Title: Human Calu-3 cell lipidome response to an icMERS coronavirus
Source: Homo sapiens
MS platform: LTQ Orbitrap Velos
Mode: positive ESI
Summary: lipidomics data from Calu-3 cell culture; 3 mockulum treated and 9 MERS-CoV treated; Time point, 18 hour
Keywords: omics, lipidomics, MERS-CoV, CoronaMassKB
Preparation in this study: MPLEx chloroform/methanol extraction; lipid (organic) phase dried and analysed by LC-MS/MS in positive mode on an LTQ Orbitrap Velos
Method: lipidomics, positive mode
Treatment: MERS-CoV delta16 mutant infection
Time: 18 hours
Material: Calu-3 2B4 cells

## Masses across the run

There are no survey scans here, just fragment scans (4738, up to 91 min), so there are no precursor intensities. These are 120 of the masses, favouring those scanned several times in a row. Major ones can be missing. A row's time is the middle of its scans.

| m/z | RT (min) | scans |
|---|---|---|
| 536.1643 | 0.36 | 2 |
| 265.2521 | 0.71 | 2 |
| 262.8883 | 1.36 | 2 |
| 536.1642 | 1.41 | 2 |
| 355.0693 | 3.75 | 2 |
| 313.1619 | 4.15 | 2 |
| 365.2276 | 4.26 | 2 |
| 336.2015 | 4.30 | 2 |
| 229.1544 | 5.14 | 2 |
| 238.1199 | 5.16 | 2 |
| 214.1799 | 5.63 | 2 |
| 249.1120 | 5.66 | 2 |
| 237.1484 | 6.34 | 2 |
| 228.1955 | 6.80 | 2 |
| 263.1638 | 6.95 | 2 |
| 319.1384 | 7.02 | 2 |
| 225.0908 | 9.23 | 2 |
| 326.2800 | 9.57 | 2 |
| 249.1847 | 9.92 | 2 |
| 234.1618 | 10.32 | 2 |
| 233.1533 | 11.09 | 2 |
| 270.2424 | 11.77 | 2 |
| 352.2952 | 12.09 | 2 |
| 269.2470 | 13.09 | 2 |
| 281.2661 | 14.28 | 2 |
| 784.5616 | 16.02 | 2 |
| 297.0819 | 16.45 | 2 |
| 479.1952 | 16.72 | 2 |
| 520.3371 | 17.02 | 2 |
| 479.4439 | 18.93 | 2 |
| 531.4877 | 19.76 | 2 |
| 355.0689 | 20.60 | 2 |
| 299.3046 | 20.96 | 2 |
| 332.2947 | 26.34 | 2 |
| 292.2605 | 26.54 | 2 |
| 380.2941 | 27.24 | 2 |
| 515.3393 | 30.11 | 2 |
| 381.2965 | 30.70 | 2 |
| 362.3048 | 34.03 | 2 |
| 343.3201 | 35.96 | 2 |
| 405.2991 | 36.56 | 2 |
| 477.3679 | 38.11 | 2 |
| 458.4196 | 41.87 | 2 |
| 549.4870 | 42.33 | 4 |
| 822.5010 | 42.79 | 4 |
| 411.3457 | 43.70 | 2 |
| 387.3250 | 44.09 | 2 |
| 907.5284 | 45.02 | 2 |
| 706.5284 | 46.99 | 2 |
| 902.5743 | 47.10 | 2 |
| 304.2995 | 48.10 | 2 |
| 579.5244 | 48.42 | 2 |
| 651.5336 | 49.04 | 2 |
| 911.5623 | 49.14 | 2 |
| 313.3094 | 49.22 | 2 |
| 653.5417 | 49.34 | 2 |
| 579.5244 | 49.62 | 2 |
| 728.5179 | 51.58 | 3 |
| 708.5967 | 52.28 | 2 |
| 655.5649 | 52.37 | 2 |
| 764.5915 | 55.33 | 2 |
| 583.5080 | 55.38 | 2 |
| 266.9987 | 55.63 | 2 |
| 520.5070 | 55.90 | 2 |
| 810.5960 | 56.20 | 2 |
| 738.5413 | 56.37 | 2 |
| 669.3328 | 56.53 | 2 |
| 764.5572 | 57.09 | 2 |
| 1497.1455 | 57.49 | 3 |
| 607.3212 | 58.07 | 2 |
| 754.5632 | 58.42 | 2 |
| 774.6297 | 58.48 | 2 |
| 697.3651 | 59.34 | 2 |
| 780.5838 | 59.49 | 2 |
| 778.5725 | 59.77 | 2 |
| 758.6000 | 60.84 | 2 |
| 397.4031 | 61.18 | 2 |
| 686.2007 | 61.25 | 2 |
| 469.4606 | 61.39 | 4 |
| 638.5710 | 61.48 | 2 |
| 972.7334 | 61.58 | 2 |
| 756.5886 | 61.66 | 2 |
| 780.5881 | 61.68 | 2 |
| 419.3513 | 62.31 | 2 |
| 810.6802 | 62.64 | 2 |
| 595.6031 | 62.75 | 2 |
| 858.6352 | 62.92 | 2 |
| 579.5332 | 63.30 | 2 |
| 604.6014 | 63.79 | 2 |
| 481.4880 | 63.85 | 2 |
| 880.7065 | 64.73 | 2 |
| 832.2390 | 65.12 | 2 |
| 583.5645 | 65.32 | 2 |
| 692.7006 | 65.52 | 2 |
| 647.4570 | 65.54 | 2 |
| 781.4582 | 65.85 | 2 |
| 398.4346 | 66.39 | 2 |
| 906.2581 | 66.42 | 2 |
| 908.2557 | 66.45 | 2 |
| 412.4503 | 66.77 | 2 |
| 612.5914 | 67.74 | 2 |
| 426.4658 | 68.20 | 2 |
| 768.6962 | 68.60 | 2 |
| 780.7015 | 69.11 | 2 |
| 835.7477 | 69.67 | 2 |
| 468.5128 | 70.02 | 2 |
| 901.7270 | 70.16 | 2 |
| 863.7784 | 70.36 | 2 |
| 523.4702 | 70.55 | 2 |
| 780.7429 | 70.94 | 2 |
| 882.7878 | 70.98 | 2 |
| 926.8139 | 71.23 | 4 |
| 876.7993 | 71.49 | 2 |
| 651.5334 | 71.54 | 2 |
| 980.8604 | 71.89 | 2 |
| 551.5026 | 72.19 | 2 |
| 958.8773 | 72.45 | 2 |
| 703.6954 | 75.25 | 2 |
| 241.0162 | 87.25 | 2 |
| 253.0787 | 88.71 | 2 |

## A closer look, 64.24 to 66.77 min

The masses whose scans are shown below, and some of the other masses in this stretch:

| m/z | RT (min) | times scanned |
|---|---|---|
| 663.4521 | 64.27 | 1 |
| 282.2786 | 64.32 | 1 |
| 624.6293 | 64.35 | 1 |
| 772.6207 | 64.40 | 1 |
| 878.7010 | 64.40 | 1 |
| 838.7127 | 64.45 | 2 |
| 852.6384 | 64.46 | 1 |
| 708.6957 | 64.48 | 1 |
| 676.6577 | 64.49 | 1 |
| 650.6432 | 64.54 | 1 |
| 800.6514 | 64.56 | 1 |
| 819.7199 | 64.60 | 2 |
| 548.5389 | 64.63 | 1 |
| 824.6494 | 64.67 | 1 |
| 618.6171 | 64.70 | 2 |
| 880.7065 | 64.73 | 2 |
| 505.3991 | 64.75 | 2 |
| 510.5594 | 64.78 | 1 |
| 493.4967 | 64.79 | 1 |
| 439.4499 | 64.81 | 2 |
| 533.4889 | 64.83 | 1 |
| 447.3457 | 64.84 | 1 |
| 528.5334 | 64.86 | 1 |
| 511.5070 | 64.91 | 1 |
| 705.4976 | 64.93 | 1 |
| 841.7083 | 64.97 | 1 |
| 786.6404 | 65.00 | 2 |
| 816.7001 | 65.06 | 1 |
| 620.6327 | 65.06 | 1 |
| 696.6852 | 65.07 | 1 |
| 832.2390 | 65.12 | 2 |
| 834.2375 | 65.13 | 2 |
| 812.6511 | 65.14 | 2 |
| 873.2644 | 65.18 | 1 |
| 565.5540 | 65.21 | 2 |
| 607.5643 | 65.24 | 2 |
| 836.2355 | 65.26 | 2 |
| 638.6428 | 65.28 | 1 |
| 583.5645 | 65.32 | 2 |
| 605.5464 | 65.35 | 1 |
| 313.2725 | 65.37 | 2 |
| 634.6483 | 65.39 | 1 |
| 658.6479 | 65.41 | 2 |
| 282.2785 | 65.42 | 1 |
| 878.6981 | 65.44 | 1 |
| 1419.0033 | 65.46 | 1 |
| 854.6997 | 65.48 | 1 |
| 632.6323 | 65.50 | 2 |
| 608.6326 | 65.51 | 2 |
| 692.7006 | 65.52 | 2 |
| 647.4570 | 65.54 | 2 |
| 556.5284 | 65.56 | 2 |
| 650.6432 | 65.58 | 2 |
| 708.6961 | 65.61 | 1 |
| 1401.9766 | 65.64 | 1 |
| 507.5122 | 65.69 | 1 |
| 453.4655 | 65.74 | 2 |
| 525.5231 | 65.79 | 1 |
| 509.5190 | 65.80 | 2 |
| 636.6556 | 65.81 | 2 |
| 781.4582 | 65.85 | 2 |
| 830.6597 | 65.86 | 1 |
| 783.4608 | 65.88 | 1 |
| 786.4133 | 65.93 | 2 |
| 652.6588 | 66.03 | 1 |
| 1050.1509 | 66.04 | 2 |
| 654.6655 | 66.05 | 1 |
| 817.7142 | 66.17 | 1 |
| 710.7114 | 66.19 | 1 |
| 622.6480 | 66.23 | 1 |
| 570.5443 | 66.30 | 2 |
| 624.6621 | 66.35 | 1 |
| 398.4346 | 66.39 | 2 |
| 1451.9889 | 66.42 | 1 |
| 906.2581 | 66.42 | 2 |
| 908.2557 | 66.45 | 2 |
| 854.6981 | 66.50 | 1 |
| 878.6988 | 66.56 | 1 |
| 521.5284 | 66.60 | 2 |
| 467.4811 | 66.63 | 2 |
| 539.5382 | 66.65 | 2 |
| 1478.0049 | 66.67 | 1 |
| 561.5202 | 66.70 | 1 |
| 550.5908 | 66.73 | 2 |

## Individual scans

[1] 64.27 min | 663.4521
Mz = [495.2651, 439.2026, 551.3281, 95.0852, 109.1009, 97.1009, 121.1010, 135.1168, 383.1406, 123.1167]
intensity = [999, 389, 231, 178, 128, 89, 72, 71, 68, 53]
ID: Tentatively Tris(2,4-di-tert-butylphenyl)phosphate, CC(C)(C)c1ccc(OP(=O)(Oc2ccc(C(C)(C)C)cc2C(C)(C)C)Oc2ccc(C(C)(C)C)cc2C(C)(C)C)c(C(C)(C)C)c1 or a related isomer (C42H63O4P, [M+H]+). Confidence 0.69.
Fragment ions: 95.0852 C7H11+; 97.1009 C7H13+; 109.1009 C8H13+; 121.1010 C9H13+; 123.1167 C9H15+; 135.1168 C10H15+; 383.1406 C22H24O4P+; 439.2026 C26H32O4P+; 495.2651 C30H40O4P+ loss of C12H24; 551.3281 C34H48O4P+ loss of C8H16
Structure candidates for C42H63O4P [M+H]+, most likely first: Tris(2,4-di-tert-butylphenyl)phosphate, CC(C)(C)c1ccc(OP(=O)(Oc2ccc(C(C)(C)C)cc2C(C)(C)C)Oc2ccc(C(C)(C)C)cc2C(C)(C)C)c(C(C)(C)C)c1 (0.37); tris(3,5-ditert-butylphenyl) phosphate, CC(C)(C)c1cc(OP(=O)(Oc2cc(C(C)(C)C)cc(C(C)(C)C)c2)Oc2cc(C(C)(C)C)cc(C(C)(C)C)c2)cc(C(C)(C)C)c1 (0.04); none of these (0.59)

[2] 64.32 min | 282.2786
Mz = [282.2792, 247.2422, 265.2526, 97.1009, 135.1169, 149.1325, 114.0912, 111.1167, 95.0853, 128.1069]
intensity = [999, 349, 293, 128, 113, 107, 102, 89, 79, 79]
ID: Tentatively the lipid FA 18:1 amide (C18H35NO, [M+H]+). Confidence 0.61.
Fragment ions: 95.0853 C7H11+ loss of C11H25NO; 97.1009 C7H13+ loss of C11H23NO; 111.1167 C8H15+ loss of C10H21NO; 114.0912 C6H12NO+ loss of C12H24; 128.1069 C7H14NO+ loss of C11H22; 135.1169 C10H15+; 149.1325 C11H17+; 247.2422 C18H31+ loss of H2O + NH3; 265.2526 C18H33O+ loss of NH3; 282.2792 C18H36NO+ precursor

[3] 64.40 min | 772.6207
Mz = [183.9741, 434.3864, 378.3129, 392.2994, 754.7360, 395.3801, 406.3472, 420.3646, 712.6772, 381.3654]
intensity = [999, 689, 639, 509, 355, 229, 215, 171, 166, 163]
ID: Best ion formula, uncertain: C44H87NO7P+. A better scan would help confirm this.

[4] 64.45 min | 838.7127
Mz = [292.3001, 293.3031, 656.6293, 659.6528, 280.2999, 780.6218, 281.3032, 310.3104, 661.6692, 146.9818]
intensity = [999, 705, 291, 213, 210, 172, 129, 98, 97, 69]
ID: Tentatively the lipid HexCer 44:2;O2 (C50H95NO8, [M+H]+). Confidence 0.58.
Fragment ions: 280.2999 C19H38N+; 292.3001 C20H38N+; 310.3104 C20H40NO+

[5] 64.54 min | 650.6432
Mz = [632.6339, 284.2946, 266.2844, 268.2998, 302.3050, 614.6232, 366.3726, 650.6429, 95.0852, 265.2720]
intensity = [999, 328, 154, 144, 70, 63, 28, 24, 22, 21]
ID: Tentatively the lipid Cer 42:1;O2 (C42H83NO3, [M+H]+). Confidence 0.67.
Fragment ions: 266.2844 C18H36N+; 268.2998 C18H38N+; 284.2946 C18H38NO+; 302.3050 C18H40NO2+; 614.6232 C42H80NO+ loss of 2 H2O; 632.6339 C42H82NO2+ loss of H2O; 650.6429 C42H84NO3+ precursor

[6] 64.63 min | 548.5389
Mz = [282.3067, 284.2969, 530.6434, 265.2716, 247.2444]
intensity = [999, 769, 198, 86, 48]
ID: Best ion formula, uncertain: C36H70NO2+. Some main peaks are unassigned, so the spectrum may be mixed.

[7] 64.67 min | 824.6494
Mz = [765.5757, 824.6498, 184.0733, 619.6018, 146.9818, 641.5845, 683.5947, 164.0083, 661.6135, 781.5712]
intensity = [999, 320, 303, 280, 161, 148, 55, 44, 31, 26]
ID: Best ion formula, uncertain: C46H92NNaO7P+. Confidence 0.64. Likely class: Glycerophospholipids.
Fragment ions: 146.9818 C2H5NaO4P+; 164.0083 C2H8NNaO4P+; 765.5757 C43H83NaO7P+ loss of C3H9N; 824.6498 C46H92NNaO7P+ precursor

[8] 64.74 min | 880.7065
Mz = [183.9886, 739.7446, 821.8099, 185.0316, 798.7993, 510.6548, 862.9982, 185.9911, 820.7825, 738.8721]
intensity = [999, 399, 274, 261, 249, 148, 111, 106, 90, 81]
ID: Best ion formula, uncertain: C52H97NO7P+. What was isolated is the M+2 isotope of that ion.

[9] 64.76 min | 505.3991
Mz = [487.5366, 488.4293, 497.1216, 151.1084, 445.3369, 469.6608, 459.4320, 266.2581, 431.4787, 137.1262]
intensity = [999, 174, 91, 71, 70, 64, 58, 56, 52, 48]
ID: Best ion formula, uncertain: C30H53N2O4+. A better scan would help confirm this.

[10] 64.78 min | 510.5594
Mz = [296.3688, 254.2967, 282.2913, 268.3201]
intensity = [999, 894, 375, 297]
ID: Composition C34H72NO+; not identified further. A better scan would help confirm this.

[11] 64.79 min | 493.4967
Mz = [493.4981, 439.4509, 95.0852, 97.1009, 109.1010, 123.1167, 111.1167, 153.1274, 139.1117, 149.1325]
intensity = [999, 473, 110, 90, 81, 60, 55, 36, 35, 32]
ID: Best ion formula, uncertain: C33H65O2+. A better scan would help confirm this. Confidence 0.72.
Fragment ions: 95.0852 C7H11+; 97.1009 C7H13+; 109.1010 C8H13+; 111.1167 C8H15+; 123.1167 C9H15+; 139.1117 C9H15O+; 149.1325 C11H17+; 153.1274 C10H17O+; 439.4509 C29H59O2+ loss of C4H6; 493.4981 C33H65O2+ precursor

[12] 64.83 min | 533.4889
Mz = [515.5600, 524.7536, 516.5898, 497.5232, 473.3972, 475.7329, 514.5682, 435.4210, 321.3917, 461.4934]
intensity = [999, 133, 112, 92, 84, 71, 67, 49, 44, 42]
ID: Best ion formula, uncertain: C33H66NaO3+. Another ion of the same compound would help confirm this.

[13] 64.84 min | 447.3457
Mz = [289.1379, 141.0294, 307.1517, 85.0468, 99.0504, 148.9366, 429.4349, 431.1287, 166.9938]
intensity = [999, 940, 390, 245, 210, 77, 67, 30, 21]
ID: Best ion formula, uncertain: C28H47O4+. A better scan would help confirm this. Some main peaks are unassigned, so the spectrum may be mixed.

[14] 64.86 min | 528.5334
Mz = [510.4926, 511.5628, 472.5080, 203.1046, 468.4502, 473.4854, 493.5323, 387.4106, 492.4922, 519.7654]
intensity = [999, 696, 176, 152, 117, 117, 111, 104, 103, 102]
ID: Best ion formula, uncertain: C33H70NO3+. A better scan would help confirm this. Some main peaks are unassigned, so the spectrum may be mixed.

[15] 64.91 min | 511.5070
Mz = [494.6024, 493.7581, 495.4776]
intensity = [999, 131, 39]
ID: Composition C33H67O3+; not identified further. A better scan would help confirm this.

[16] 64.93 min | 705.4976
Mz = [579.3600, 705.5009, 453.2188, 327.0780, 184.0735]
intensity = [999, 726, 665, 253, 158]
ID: Best ion formula, uncertain: C45H70O4P+. A better scan would help confirm this. Confidence 0.69.
Fragment ions: 327.0780 C18H16O4P+; 453.2188 C27H34O4P+; 579.3600 C36H52O4P+ loss of C9H18; 705.5009 C45H70O4P+ precursor
Structure candidates for C45H69O4P [M+H]+, most likely first: tris(4-nonylphenyl) phosphate, CCCCCCCCCc1ccc(OP(=O)(Oc2ccc(CCCCCCCCC)cc2)Oc2ccc(CCCCCCCCC)cc2)cc1 (0.05); tris(2-nonylphenyl) phosphate, CCCCCCCCCc1ccccc1OP(=O)(Oc1ccccc1CCCCCCCCC)Oc1ccccc1CCCCCCCCC (0.05); none of these (0.90)

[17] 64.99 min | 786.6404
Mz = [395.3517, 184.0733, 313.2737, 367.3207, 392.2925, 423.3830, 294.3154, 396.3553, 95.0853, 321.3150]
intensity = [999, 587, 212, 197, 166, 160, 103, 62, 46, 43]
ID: Tentatively the lipid PE O-40:2 (C45H88NO7P, [M+H]+). Confidence 0.55.
Fragment ions: 95.0853 C7H11+; 184.0733 C5H15NO4P+; 294.3154 C20H40N+; 313.2737 C19H37O3+; 321.3150 C22H41O+; 367.3207 C23H43O3+; 392.2925 C20H43NO4P+; 395.3517 C25H47O3+; 423.3830 C27H51O3+

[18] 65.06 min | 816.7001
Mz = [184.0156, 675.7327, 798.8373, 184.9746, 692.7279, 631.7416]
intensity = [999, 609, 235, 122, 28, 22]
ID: Tentatively the lipid SM 42:1;O2 (C47H95N2O6P, [M+H]+). What was isolated is the M+1 isotope of that ion. Confidence 0.60.

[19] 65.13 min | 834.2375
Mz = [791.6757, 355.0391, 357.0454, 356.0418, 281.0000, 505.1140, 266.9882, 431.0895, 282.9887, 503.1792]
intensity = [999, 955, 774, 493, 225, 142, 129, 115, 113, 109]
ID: Likely siloxane background ion. A better scan would help confirm this. Confidence 0.93.

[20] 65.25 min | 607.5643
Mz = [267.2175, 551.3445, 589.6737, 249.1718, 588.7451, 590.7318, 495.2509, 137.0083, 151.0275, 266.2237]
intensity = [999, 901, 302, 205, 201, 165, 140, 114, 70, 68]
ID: Composition C39H75O4+; not identified further. A better scan would help confirm this.

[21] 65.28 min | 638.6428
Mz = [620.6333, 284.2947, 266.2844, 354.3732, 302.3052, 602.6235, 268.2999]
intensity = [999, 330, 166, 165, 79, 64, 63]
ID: Likely the lipid Cer 41:0;O2 (C41H83NO3, [M+H]+). Confidence 0.82.
Fragment ions: 266.2844 C18H36N+; 268.2999 C18H38N+; 284.2947 C18H38NO+; 302.3052 C18H40NO2+; 354.3732 C23H48NO+; 602.6235 C41H80NO+ loss of 2 H2O; 620.6333 C41H82NO2+ loss of H2O

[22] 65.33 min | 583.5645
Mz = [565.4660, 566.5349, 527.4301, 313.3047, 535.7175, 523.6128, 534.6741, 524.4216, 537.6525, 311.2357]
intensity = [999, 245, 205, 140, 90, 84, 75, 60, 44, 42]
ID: Best ion formula, uncertain: C37H75O4+. A better scan would help confirm this.

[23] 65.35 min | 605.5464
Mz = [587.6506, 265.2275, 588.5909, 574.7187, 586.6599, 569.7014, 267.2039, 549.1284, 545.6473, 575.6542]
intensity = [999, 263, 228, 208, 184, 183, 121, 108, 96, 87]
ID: Best ion formula, uncertain: C37H74NaO4+. Another ion of the same compound would help confirm this.

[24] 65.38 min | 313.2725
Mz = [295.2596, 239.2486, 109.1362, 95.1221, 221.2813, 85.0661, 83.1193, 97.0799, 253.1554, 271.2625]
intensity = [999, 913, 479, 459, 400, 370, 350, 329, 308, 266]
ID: Best ion formula, uncertain: C19H37O3+. Some main peaks are unassigned, so the spectrum may be mixed.

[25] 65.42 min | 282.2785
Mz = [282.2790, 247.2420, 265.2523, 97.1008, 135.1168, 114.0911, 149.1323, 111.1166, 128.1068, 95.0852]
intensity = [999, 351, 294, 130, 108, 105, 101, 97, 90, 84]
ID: Tentatively the lipid FA 18:1 amide (C18H35NO, [M+H]+). Confidence 0.61.
Fragment ions: 95.0852 C7H11+ loss of C11H25NO; 97.1008 C7H13+ loss of C11H23NO; 111.1166 C8H15+ loss of C10H21NO; 114.0911 C6H12NO+ loss of C12H24; 128.1068 C7H14NO+ loss of C11H22; 135.1168 C10H15+; 149.1323 C11H17+; 247.2420 C18H31+ loss of H2O + NH3; 265.2523 C18H33O+ loss of NH3; 282.2790 C18H36NO+ precursor

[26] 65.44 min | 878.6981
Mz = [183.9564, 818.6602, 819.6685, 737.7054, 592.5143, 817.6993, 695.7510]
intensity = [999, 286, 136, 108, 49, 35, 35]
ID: Best ion formula, uncertain: C52H97NO7P+. A better scan would help confirm this. Confidence 0.70.

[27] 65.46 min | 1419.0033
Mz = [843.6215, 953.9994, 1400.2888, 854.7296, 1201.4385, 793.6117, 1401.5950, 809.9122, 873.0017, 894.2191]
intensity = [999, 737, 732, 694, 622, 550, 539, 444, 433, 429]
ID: Best ion formula, uncertain: C77H146NO17P2+. Some main peaks are unassigned, so the spectrum may be mixed.

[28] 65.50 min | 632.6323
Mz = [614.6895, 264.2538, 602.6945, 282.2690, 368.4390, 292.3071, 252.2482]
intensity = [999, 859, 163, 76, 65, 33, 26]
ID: Composition C42H82NO2+; not identified further. A better scan would help confirm this. Some main peaks are unassigned, so the spectrum may be mixed.

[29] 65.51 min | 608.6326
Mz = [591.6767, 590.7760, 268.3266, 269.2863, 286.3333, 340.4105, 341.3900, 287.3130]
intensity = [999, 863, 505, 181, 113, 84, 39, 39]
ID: Composition C40H82NO2+; not identified further. A better scan would help confirm this. Some main peaks are unassigned, so the spectrum may be mixed.

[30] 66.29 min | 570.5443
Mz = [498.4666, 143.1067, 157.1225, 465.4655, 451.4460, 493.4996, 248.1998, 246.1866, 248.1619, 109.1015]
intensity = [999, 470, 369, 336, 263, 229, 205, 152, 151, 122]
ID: Best ion formula, uncertain: C35H72NO4+. A better scan would help confirm this.

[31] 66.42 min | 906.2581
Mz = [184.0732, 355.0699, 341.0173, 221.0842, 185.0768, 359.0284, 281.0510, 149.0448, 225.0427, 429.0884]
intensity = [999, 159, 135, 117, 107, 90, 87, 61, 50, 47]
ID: Likely siloxane background ion. Confidence 0.95.

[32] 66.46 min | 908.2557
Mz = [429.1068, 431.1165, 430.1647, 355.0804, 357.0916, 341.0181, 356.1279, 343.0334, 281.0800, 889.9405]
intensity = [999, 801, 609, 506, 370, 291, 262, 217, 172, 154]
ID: Likely siloxane background ion. A better scan would help confirm this. Confidence 0.93.

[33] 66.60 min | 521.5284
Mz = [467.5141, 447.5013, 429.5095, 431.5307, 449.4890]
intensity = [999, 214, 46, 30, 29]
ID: Best ion formula, uncertain: C35H69O2+. Another ion of the same compound would help confirm this.

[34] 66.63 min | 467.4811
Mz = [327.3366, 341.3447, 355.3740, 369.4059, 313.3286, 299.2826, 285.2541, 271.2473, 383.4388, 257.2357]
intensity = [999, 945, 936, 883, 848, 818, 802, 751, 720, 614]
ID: Best ion formula, uncertain: C31H63O2+. A better scan would help confirm this. Some main peaks are unassigned, so the spectrum may be mixed.

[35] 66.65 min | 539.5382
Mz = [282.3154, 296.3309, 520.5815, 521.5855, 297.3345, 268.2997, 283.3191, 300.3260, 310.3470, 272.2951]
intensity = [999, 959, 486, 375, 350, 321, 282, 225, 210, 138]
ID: Composition C35H71O3+; not identified further. A better scan would help confirm this.

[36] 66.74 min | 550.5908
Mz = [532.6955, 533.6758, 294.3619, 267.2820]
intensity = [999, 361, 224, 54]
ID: Likely inorganic or metal-containing ion. Confidence 0.80.

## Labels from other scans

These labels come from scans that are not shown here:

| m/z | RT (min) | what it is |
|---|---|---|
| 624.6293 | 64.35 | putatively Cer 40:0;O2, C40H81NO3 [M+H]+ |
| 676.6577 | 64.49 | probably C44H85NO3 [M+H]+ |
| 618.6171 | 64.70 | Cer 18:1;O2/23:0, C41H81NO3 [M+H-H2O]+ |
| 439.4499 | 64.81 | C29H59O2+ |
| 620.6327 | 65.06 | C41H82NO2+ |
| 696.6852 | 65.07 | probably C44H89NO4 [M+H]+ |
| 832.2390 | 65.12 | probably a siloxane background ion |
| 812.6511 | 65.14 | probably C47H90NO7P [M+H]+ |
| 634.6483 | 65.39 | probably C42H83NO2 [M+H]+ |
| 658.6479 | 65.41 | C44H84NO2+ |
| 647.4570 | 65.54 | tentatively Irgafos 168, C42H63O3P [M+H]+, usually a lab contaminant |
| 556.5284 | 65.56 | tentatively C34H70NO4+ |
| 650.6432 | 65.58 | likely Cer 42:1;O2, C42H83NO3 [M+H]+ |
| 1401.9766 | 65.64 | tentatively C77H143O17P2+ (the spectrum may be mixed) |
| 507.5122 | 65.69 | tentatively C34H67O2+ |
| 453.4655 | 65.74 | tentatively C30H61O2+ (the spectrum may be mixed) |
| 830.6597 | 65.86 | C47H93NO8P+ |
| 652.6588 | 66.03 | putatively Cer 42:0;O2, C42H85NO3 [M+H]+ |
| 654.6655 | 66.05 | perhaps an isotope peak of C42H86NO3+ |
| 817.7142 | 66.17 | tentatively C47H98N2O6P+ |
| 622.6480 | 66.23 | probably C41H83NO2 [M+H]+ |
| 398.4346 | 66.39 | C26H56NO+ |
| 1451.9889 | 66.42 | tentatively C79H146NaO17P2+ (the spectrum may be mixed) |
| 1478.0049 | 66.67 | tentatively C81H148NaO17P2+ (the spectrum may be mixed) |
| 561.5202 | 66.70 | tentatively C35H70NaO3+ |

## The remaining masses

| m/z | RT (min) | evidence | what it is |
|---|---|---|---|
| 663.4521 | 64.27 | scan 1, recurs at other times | tentatively Tris(2,4-di-tert-butylphenyl)phosphate or an isomer, C42H63O4P [M+H]+, usually a lab contaminant (perhaps background, or a peak's tail) |
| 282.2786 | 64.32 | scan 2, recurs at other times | tentatively FA 18:1 amide, C18H35NO [M+H]+, usually a lab contaminant (perhaps background, or a peak's tail) |
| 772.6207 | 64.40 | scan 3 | tentatively C44H87NO7P+ |
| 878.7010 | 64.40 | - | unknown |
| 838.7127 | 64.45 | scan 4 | tentatively HexCer 44:2;O2, C50H95NO8 [M+H]+ |
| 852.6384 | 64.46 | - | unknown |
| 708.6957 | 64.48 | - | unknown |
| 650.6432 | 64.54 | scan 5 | tentatively Cer 42:1;O2, C42H83NO3 [M+H]+ |
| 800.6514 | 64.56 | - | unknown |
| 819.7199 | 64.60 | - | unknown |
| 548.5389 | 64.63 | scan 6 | tentatively C36H70NO2+ (the spectrum may be mixed) |
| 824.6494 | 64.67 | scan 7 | tentatively C46H92NNaO7P+ |
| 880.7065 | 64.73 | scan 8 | perhaps an isotope peak of C52H97NO7P+ |
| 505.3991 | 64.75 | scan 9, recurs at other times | tentatively C30H53N2O4+ (perhaps background, or a peak's tail) |
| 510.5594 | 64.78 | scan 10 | probably C34H72NO+ |
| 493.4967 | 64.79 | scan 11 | tentatively C33H65O2+ |
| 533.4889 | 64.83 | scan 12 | tentatively C33H66NaO3+ |
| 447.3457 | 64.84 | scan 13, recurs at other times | tentatively C28H47O4+ (the spectrum may be mixed) (perhaps background, or a peak's tail) |
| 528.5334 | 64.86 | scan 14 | tentatively C33H70NO3+ (the spectrum may be mixed) |
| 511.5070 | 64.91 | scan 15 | probably C33H67O3+ |
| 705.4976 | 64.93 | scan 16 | tentatively C45H70O4P+ |
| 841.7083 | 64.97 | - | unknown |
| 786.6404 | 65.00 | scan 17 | tentatively PE O-40:2, C45H88NO7P [M+H]+ |
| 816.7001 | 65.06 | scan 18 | perhaps an isotope peak of C47H96N2O6P+ |
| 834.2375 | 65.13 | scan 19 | probably a siloxane background ion |
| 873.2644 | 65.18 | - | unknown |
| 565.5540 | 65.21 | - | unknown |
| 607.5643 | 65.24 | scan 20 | probably C39H75O4+ |
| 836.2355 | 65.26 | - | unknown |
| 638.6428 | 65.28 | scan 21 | likely Cer 41:0;O2, C41H83NO3 [M+H]+ |
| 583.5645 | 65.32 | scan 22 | tentatively C37H75O4+ |
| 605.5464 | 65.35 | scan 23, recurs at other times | tentatively C37H74NaO4+ (perhaps background, or a peak's tail) |
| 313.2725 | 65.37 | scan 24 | tentatively C19H37O3+ (the spectrum may be mixed) |
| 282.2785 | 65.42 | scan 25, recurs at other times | tentatively FA 18:1 amide, C18H35NO [M+H]+, usually a lab contaminant (perhaps background, or a peak's tail) |
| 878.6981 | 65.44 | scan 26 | tentatively C52H97NO7P+ |
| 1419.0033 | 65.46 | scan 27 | tentatively C77H146NO17P2+ (the spectrum may be mixed) |
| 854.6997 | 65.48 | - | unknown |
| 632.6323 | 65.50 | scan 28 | probably C42H82NO2+ (the spectrum may be mixed) |
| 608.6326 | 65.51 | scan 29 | probably C40H82NO2+ (the spectrum may be mixed) |
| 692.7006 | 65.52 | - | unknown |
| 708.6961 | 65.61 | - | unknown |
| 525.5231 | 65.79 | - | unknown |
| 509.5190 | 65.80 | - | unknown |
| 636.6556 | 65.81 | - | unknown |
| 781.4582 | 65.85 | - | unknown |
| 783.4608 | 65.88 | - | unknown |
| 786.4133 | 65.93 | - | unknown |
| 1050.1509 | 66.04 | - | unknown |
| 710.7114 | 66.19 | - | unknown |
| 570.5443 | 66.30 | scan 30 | tentatively C35H72NO4+ |
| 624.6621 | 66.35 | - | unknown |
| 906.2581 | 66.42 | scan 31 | probably a siloxane background ion |
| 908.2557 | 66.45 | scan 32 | probably a siloxane background ion |
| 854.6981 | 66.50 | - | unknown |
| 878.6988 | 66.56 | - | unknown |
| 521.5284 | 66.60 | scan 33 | tentatively C35H69O2+ |
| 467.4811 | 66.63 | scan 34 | tentatively C31H63O2+ (the spectrum may be mixed) |
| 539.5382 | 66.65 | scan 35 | probably C35H71O3+ |
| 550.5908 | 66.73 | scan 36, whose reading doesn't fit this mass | unknown |